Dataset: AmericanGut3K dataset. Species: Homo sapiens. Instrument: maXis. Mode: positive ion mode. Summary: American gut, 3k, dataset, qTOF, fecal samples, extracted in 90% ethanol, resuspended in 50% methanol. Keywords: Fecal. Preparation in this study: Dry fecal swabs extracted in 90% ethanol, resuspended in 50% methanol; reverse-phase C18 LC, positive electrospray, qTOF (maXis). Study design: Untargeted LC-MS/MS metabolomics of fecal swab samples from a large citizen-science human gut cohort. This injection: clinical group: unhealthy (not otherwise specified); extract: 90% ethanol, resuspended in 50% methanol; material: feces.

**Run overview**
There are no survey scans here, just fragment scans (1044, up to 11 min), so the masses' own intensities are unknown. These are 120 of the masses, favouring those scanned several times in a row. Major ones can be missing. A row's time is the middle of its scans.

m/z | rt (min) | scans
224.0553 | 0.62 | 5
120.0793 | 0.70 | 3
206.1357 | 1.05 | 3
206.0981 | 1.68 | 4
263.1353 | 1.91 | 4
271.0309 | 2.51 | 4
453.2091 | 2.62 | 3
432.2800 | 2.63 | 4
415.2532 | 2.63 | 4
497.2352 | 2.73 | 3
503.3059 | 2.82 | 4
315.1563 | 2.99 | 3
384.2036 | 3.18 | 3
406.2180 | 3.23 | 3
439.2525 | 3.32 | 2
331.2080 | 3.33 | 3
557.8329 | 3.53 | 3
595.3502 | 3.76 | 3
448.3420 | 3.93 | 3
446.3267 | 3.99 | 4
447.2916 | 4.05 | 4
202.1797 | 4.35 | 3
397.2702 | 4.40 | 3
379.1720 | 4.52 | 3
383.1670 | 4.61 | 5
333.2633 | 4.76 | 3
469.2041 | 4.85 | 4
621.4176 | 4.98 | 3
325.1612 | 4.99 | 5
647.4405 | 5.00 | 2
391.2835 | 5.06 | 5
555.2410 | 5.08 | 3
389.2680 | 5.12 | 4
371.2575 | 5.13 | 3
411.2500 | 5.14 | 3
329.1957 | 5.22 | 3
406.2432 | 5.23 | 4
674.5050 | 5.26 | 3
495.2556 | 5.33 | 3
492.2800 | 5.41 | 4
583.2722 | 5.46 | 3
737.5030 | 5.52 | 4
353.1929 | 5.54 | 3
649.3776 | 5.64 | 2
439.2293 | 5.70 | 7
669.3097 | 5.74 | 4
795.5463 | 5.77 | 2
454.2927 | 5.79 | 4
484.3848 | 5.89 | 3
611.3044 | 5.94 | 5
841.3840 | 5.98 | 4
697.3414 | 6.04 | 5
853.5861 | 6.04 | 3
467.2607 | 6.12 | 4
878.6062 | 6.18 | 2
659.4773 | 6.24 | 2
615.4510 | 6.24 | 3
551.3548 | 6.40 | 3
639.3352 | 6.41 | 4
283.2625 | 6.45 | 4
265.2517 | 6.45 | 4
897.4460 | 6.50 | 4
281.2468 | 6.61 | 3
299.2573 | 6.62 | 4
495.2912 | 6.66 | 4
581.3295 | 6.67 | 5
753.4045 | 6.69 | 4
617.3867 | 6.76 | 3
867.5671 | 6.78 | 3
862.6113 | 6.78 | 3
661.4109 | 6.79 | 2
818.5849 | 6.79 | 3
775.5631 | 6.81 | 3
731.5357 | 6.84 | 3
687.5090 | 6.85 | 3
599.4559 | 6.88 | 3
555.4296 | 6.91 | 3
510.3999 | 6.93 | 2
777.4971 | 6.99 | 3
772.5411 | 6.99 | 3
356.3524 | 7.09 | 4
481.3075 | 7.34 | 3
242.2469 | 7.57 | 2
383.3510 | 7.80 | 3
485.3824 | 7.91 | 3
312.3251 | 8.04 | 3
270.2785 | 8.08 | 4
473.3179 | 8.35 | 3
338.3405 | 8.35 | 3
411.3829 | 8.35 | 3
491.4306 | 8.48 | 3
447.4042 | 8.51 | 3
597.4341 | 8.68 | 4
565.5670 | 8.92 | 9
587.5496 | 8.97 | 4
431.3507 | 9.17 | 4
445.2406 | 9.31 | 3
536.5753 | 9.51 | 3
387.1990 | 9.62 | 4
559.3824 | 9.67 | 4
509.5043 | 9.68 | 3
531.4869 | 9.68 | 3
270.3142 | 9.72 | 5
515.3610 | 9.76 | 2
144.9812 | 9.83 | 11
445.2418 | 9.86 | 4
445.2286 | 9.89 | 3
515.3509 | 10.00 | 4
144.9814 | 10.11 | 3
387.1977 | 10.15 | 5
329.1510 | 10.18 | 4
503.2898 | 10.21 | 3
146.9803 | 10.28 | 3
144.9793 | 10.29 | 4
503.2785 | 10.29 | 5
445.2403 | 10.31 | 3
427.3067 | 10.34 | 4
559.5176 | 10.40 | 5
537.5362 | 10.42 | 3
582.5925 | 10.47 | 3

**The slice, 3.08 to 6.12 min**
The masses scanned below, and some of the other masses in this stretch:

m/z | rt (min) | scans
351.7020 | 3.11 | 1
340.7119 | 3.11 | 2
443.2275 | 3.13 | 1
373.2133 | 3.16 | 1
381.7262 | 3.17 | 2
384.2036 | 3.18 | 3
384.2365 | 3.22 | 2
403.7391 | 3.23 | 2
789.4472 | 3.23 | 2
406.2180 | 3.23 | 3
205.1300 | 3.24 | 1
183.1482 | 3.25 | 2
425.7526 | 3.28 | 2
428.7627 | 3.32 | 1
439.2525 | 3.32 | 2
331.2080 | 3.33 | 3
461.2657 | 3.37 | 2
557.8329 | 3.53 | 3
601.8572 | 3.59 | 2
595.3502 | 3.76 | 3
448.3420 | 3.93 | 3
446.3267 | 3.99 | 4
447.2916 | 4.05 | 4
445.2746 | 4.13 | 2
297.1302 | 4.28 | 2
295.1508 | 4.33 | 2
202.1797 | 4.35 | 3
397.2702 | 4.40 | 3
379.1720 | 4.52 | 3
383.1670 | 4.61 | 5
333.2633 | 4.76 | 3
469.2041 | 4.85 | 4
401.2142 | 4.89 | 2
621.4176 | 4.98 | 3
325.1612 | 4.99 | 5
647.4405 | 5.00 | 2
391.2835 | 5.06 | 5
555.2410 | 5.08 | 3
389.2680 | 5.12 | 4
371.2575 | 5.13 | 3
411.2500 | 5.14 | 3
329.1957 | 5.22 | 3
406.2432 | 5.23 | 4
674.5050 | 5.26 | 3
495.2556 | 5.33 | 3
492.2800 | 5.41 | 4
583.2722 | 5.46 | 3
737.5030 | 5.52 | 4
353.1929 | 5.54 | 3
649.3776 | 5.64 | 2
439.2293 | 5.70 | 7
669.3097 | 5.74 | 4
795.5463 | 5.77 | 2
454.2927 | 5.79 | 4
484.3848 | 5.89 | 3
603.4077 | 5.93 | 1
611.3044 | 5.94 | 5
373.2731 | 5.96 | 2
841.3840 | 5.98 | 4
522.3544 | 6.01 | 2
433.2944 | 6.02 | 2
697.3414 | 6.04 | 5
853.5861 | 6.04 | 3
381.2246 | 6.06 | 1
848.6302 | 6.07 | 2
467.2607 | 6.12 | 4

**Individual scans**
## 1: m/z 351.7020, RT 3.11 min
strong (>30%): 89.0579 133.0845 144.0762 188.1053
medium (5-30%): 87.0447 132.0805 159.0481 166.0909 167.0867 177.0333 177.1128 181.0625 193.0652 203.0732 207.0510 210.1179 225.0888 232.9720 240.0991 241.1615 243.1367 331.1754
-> Small ions: 144.0762 C5H10N3O2+, 132.0805 C9H10N+, 87.0447 C4H7O2+. Formula: undetermined. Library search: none.

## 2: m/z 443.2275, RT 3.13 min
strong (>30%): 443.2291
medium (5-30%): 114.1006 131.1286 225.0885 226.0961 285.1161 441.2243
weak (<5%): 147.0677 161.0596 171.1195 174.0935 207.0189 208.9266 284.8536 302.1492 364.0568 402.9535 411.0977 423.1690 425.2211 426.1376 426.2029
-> Ion formula probably C23H31N4O5+. A better scan would help confirm this.

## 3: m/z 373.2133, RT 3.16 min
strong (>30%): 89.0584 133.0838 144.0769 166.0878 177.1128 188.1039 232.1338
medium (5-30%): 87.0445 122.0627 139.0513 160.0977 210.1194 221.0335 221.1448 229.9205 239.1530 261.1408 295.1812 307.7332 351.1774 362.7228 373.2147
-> Reads as magnesium adduct ion (MgC11H33N4O8+). (p = 0.58)

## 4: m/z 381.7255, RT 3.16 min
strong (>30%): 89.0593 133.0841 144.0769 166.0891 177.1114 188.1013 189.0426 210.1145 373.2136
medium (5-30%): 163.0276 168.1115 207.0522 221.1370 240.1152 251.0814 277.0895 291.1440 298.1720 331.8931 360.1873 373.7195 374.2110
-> Small ions: 89.0593 C4H9O2+. Often a marker: 89.0593 (polyethylene glycol unit); isomers are possible. Formula: undetermined. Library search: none.

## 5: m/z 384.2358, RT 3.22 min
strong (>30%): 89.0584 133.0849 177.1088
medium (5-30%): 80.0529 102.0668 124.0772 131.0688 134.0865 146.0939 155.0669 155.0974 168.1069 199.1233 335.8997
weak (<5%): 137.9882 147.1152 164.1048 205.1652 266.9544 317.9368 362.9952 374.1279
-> Ion formula probably C20H34NO6+. A better scan would help confirm this.

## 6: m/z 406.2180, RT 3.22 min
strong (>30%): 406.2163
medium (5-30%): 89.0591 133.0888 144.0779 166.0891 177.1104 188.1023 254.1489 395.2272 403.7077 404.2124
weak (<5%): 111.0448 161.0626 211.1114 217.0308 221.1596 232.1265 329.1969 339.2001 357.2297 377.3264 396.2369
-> Ion formula probably C20H33NNaO6+. This ion alone may not settle the call.

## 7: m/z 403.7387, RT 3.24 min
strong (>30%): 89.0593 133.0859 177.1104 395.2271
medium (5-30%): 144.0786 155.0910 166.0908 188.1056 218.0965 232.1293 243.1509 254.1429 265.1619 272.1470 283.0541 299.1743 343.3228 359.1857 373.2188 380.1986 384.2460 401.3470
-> Small ions: 133.0859 C6H13O3+, 89.0593 C4H9O2+. Often a marker: 133.0859 (polyethylene glycol unit), 89.0593 (polyethylene glycol unit); isomers are possible. Formula: undetermined. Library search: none.

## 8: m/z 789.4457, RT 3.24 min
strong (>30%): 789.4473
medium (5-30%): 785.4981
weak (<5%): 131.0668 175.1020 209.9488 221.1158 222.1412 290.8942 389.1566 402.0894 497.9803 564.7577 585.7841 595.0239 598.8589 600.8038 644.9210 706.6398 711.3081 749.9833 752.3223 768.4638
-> Ion formula probably C34H70NaO18+. This ion alone may not settle the call.

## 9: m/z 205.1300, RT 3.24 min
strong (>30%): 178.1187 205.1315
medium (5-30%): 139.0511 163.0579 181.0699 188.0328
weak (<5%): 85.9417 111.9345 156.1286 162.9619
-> Composition C10H18N2NaO+; not identified further. A better scan would help confirm this.

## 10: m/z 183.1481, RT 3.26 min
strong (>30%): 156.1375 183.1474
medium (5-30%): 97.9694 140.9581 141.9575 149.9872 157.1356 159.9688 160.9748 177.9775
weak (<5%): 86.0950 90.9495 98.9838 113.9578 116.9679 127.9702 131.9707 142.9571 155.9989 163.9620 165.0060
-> C10H19N2O+; most likely C10H18N2O as [M+H]+. No structure assigned. A better scan would help confirm this. (p = 0.83).
Peak formulas, by exact mass:
183.1474 = C10H19N2O+ precursor
156.1375 = C9H18NO+ (loss of HCN)

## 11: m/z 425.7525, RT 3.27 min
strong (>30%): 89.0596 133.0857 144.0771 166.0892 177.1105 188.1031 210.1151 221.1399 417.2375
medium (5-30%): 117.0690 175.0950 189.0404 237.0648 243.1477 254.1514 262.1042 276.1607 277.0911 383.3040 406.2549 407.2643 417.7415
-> Small ions: 117.0690 C9H9+, 89.0596 C4H9O2+. Often a marker: 89.0596 (polyethylene glycol unit); isomers are possible. Formula: undetermined. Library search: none.

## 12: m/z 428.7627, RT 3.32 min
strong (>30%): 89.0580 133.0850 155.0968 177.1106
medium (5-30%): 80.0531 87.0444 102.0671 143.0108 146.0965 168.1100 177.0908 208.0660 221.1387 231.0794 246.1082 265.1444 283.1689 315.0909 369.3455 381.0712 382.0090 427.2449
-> Small ions: 146.0965 C10H12N+, 87.0444 C4H7O2+. Formula: undetermined. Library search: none.

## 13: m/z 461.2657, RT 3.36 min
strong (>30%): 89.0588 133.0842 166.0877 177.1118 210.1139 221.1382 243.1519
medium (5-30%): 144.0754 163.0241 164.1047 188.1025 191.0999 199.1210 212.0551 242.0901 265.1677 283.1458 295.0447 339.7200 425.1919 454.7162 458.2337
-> Small ions: 89.0588 C4H9O2+. Often a marker: 89.0588 (polyethylene glycol unit); isomers are possible. Formula: undetermined. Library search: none.

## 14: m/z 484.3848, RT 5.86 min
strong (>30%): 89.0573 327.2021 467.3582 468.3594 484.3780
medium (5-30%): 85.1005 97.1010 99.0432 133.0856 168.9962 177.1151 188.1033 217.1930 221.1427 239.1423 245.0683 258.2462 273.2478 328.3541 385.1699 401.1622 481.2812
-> Precursor loses NH3 to 467.3582. Small ions: 97.1010 C7H13+, 85.1005 C6H13+. Candidate ion formulas, none certain: C23H55N3O5P+, score 0.38. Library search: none.

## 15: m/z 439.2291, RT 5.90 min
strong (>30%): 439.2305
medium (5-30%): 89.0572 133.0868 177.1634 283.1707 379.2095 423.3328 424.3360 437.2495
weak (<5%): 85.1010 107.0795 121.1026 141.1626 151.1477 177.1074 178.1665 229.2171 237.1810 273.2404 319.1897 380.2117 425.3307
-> Ion formula probably C21H36NaO8+. A better scan would help confirm this.

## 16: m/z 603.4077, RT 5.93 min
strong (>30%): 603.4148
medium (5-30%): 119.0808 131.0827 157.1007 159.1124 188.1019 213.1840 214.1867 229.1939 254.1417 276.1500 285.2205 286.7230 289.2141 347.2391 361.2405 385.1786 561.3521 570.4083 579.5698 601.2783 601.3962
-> Small ions: 157.1007 C12H13+, 119.0808 C4H11N2O2+. Formula: undetermined. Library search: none.

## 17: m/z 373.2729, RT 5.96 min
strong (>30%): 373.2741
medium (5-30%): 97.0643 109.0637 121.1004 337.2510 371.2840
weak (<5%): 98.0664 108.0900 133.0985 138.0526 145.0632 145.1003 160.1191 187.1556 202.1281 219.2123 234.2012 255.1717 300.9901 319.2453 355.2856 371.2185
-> Ion formula probably C24H37O3+.

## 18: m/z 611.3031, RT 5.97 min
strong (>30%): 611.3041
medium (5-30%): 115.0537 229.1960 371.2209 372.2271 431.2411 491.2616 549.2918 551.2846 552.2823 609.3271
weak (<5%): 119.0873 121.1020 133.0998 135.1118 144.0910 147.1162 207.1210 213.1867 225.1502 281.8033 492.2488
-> Ion formula probably C29H48NaO12+. (p = 0.59).
Peak formulas, by exact mass:
611.3041 = C29H48NaO12+ precursor
549.2918 = C26H45O12+ (loss of C3H3Na)
431.2411 = C23H36NaO6+
372.2271 = C21H33NaO4+•
229.1960 = C17H25+
207.1210 = C9H19O5+
147.1162 = C11H15+
115.0537 = C9H7+

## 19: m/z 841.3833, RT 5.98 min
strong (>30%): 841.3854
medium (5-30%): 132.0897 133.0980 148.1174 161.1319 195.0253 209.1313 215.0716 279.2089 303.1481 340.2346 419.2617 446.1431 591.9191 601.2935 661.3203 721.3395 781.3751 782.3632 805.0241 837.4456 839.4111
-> Ion formula probably C41H54N8NaO10+. A better scan would help confirm this. (p = 0.79).
Peak formulas, by exact mass:
841.3854 = C41H54N8NaO10+ precursor
782.3632 = C40H51N6NaO9+•
781.3751 = C40H52N7NaO8+•
661.3203 = C35H42N8NaO4+
215.0716 = C16H9N+•
209.1313 = C16H17+
161.1319 = C12H17+

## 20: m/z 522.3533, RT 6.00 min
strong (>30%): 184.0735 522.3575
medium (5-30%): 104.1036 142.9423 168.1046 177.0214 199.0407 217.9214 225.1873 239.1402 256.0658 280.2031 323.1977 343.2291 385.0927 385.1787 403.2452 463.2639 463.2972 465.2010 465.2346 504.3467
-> Ion formula probably C26H53NO7P+. (p = 0.83). Likely class: Glycerophospholipids.
Peak formulas, by exact mass:
522.3575 = C26H53NO7P+ precursor
504.3467 = C26H51NO6P+ (loss of H2O)
323.1977 = C15H32O5P+
280.2031 = C13H31NO3P+
239.1402 = C10H24O4P+
184.0735 = C5H15NO4P+

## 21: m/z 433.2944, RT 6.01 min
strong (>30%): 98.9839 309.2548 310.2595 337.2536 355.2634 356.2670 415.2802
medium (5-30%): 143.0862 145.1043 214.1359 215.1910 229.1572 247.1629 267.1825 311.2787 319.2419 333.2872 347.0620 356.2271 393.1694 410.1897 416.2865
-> C26H41O5+; most likely C26H40O5 as [M+H]+. No structure assigned.

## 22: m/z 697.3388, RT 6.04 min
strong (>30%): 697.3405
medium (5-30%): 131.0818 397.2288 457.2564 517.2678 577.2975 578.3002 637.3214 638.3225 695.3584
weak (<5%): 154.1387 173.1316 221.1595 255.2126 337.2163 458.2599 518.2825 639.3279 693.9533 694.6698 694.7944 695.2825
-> Ion formula probably C33H54NaO14+. A better scan would help confirm this.

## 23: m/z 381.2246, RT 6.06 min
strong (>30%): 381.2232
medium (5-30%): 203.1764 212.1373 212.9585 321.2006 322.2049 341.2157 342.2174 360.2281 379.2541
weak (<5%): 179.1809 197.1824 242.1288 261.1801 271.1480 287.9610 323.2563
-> Ion formula probably C19H34NaO6+.

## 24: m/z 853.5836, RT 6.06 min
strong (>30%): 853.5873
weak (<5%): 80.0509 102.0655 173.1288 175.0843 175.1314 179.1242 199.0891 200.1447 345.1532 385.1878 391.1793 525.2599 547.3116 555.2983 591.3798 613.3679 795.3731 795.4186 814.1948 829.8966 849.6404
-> Ion formula probably C42H86NaO15+. This ion alone may not settle the call.

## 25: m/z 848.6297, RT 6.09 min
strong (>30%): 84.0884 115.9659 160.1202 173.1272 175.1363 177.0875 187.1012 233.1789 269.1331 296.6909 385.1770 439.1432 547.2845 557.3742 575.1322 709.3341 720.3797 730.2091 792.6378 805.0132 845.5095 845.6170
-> Ion formula probably C42H90NO15+. A better scan would help confirm this. Much of the strong signal is not assigned to this ion.

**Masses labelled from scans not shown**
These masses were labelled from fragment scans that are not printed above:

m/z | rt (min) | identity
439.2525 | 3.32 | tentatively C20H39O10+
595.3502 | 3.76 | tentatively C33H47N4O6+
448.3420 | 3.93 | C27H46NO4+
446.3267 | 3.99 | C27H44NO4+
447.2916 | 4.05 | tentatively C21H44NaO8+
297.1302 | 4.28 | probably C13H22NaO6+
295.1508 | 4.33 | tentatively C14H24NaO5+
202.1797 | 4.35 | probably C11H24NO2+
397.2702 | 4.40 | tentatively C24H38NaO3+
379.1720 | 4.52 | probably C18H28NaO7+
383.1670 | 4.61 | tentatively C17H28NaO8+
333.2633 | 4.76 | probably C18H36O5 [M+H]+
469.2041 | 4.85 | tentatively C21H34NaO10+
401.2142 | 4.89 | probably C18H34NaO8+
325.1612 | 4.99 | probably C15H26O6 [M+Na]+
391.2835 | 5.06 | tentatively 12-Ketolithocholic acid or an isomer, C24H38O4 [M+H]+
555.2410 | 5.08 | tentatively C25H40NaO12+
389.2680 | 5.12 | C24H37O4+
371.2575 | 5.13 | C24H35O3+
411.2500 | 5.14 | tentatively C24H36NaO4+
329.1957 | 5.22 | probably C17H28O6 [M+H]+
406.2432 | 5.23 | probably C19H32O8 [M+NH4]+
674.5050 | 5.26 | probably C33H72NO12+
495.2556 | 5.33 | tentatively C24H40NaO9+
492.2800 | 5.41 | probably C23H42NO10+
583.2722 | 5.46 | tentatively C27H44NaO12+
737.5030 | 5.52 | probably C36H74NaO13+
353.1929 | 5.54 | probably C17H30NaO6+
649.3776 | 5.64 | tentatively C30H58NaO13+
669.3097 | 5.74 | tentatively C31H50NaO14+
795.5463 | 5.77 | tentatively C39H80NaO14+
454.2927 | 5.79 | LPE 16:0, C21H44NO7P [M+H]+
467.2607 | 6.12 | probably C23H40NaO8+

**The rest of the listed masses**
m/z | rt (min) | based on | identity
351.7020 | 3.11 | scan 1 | unassigned
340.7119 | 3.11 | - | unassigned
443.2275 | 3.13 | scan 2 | tentatively C23H31N4O5+
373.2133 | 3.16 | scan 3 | probably a magnesium adduct ion
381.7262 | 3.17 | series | likely an ethoxylated polymer, in a series with steps of C2H4O
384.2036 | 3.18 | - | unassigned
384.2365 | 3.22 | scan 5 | tentatively C20H34NO6+
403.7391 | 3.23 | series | likely an ethoxylated polymer, in a series with steps of C2H4O
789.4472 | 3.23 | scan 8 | tentatively C34H70NaO18+
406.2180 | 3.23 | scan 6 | tentatively C20H33NNaO6+
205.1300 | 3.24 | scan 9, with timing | probably [M+Na]+ of the molecule that gives 183.1482 (C10H18N2O)
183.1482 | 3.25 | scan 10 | probably C10H18N2O [M+H]+
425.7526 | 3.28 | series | likely an ethoxylated polymer, in a series with steps of C2H4O
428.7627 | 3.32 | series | likely an ethoxylated polymer, in a series with steps of C2H4O
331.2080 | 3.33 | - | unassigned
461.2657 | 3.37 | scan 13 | unassigned
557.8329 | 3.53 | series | likely an ethoxylated polymer, in a series with steps of C2H4O
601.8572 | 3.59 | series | likely an ethoxylated polymer, in a series with steps of C2H4O
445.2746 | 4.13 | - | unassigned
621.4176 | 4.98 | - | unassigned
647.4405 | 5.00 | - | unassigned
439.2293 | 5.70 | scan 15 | tentatively C21H36NaO8+
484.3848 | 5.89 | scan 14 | unassigned
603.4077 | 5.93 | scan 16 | unassigned
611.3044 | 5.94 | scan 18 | tentatively C29H48NaO12+
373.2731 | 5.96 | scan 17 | tentatively C24H37O3+
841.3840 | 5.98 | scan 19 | tentatively C41H54N8NaO10+
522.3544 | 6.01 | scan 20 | tentatively C26H53NO7P+
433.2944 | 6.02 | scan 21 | probably C26H40O5 [M+H]+
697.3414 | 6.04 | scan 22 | tentatively C33H54NaO14+
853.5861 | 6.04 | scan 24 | tentatively C42H86NaO15+
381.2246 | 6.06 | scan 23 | tentatively C19H34NaO6+
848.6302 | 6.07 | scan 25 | tentatively C42H90NO15+ (the spectrum may be mixed)

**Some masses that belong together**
- At 3.25 min, 2 masses probably come from one molecule, C10H18N2O: 183.1482 [M+H]+ and 205.1300 [M+Na]+.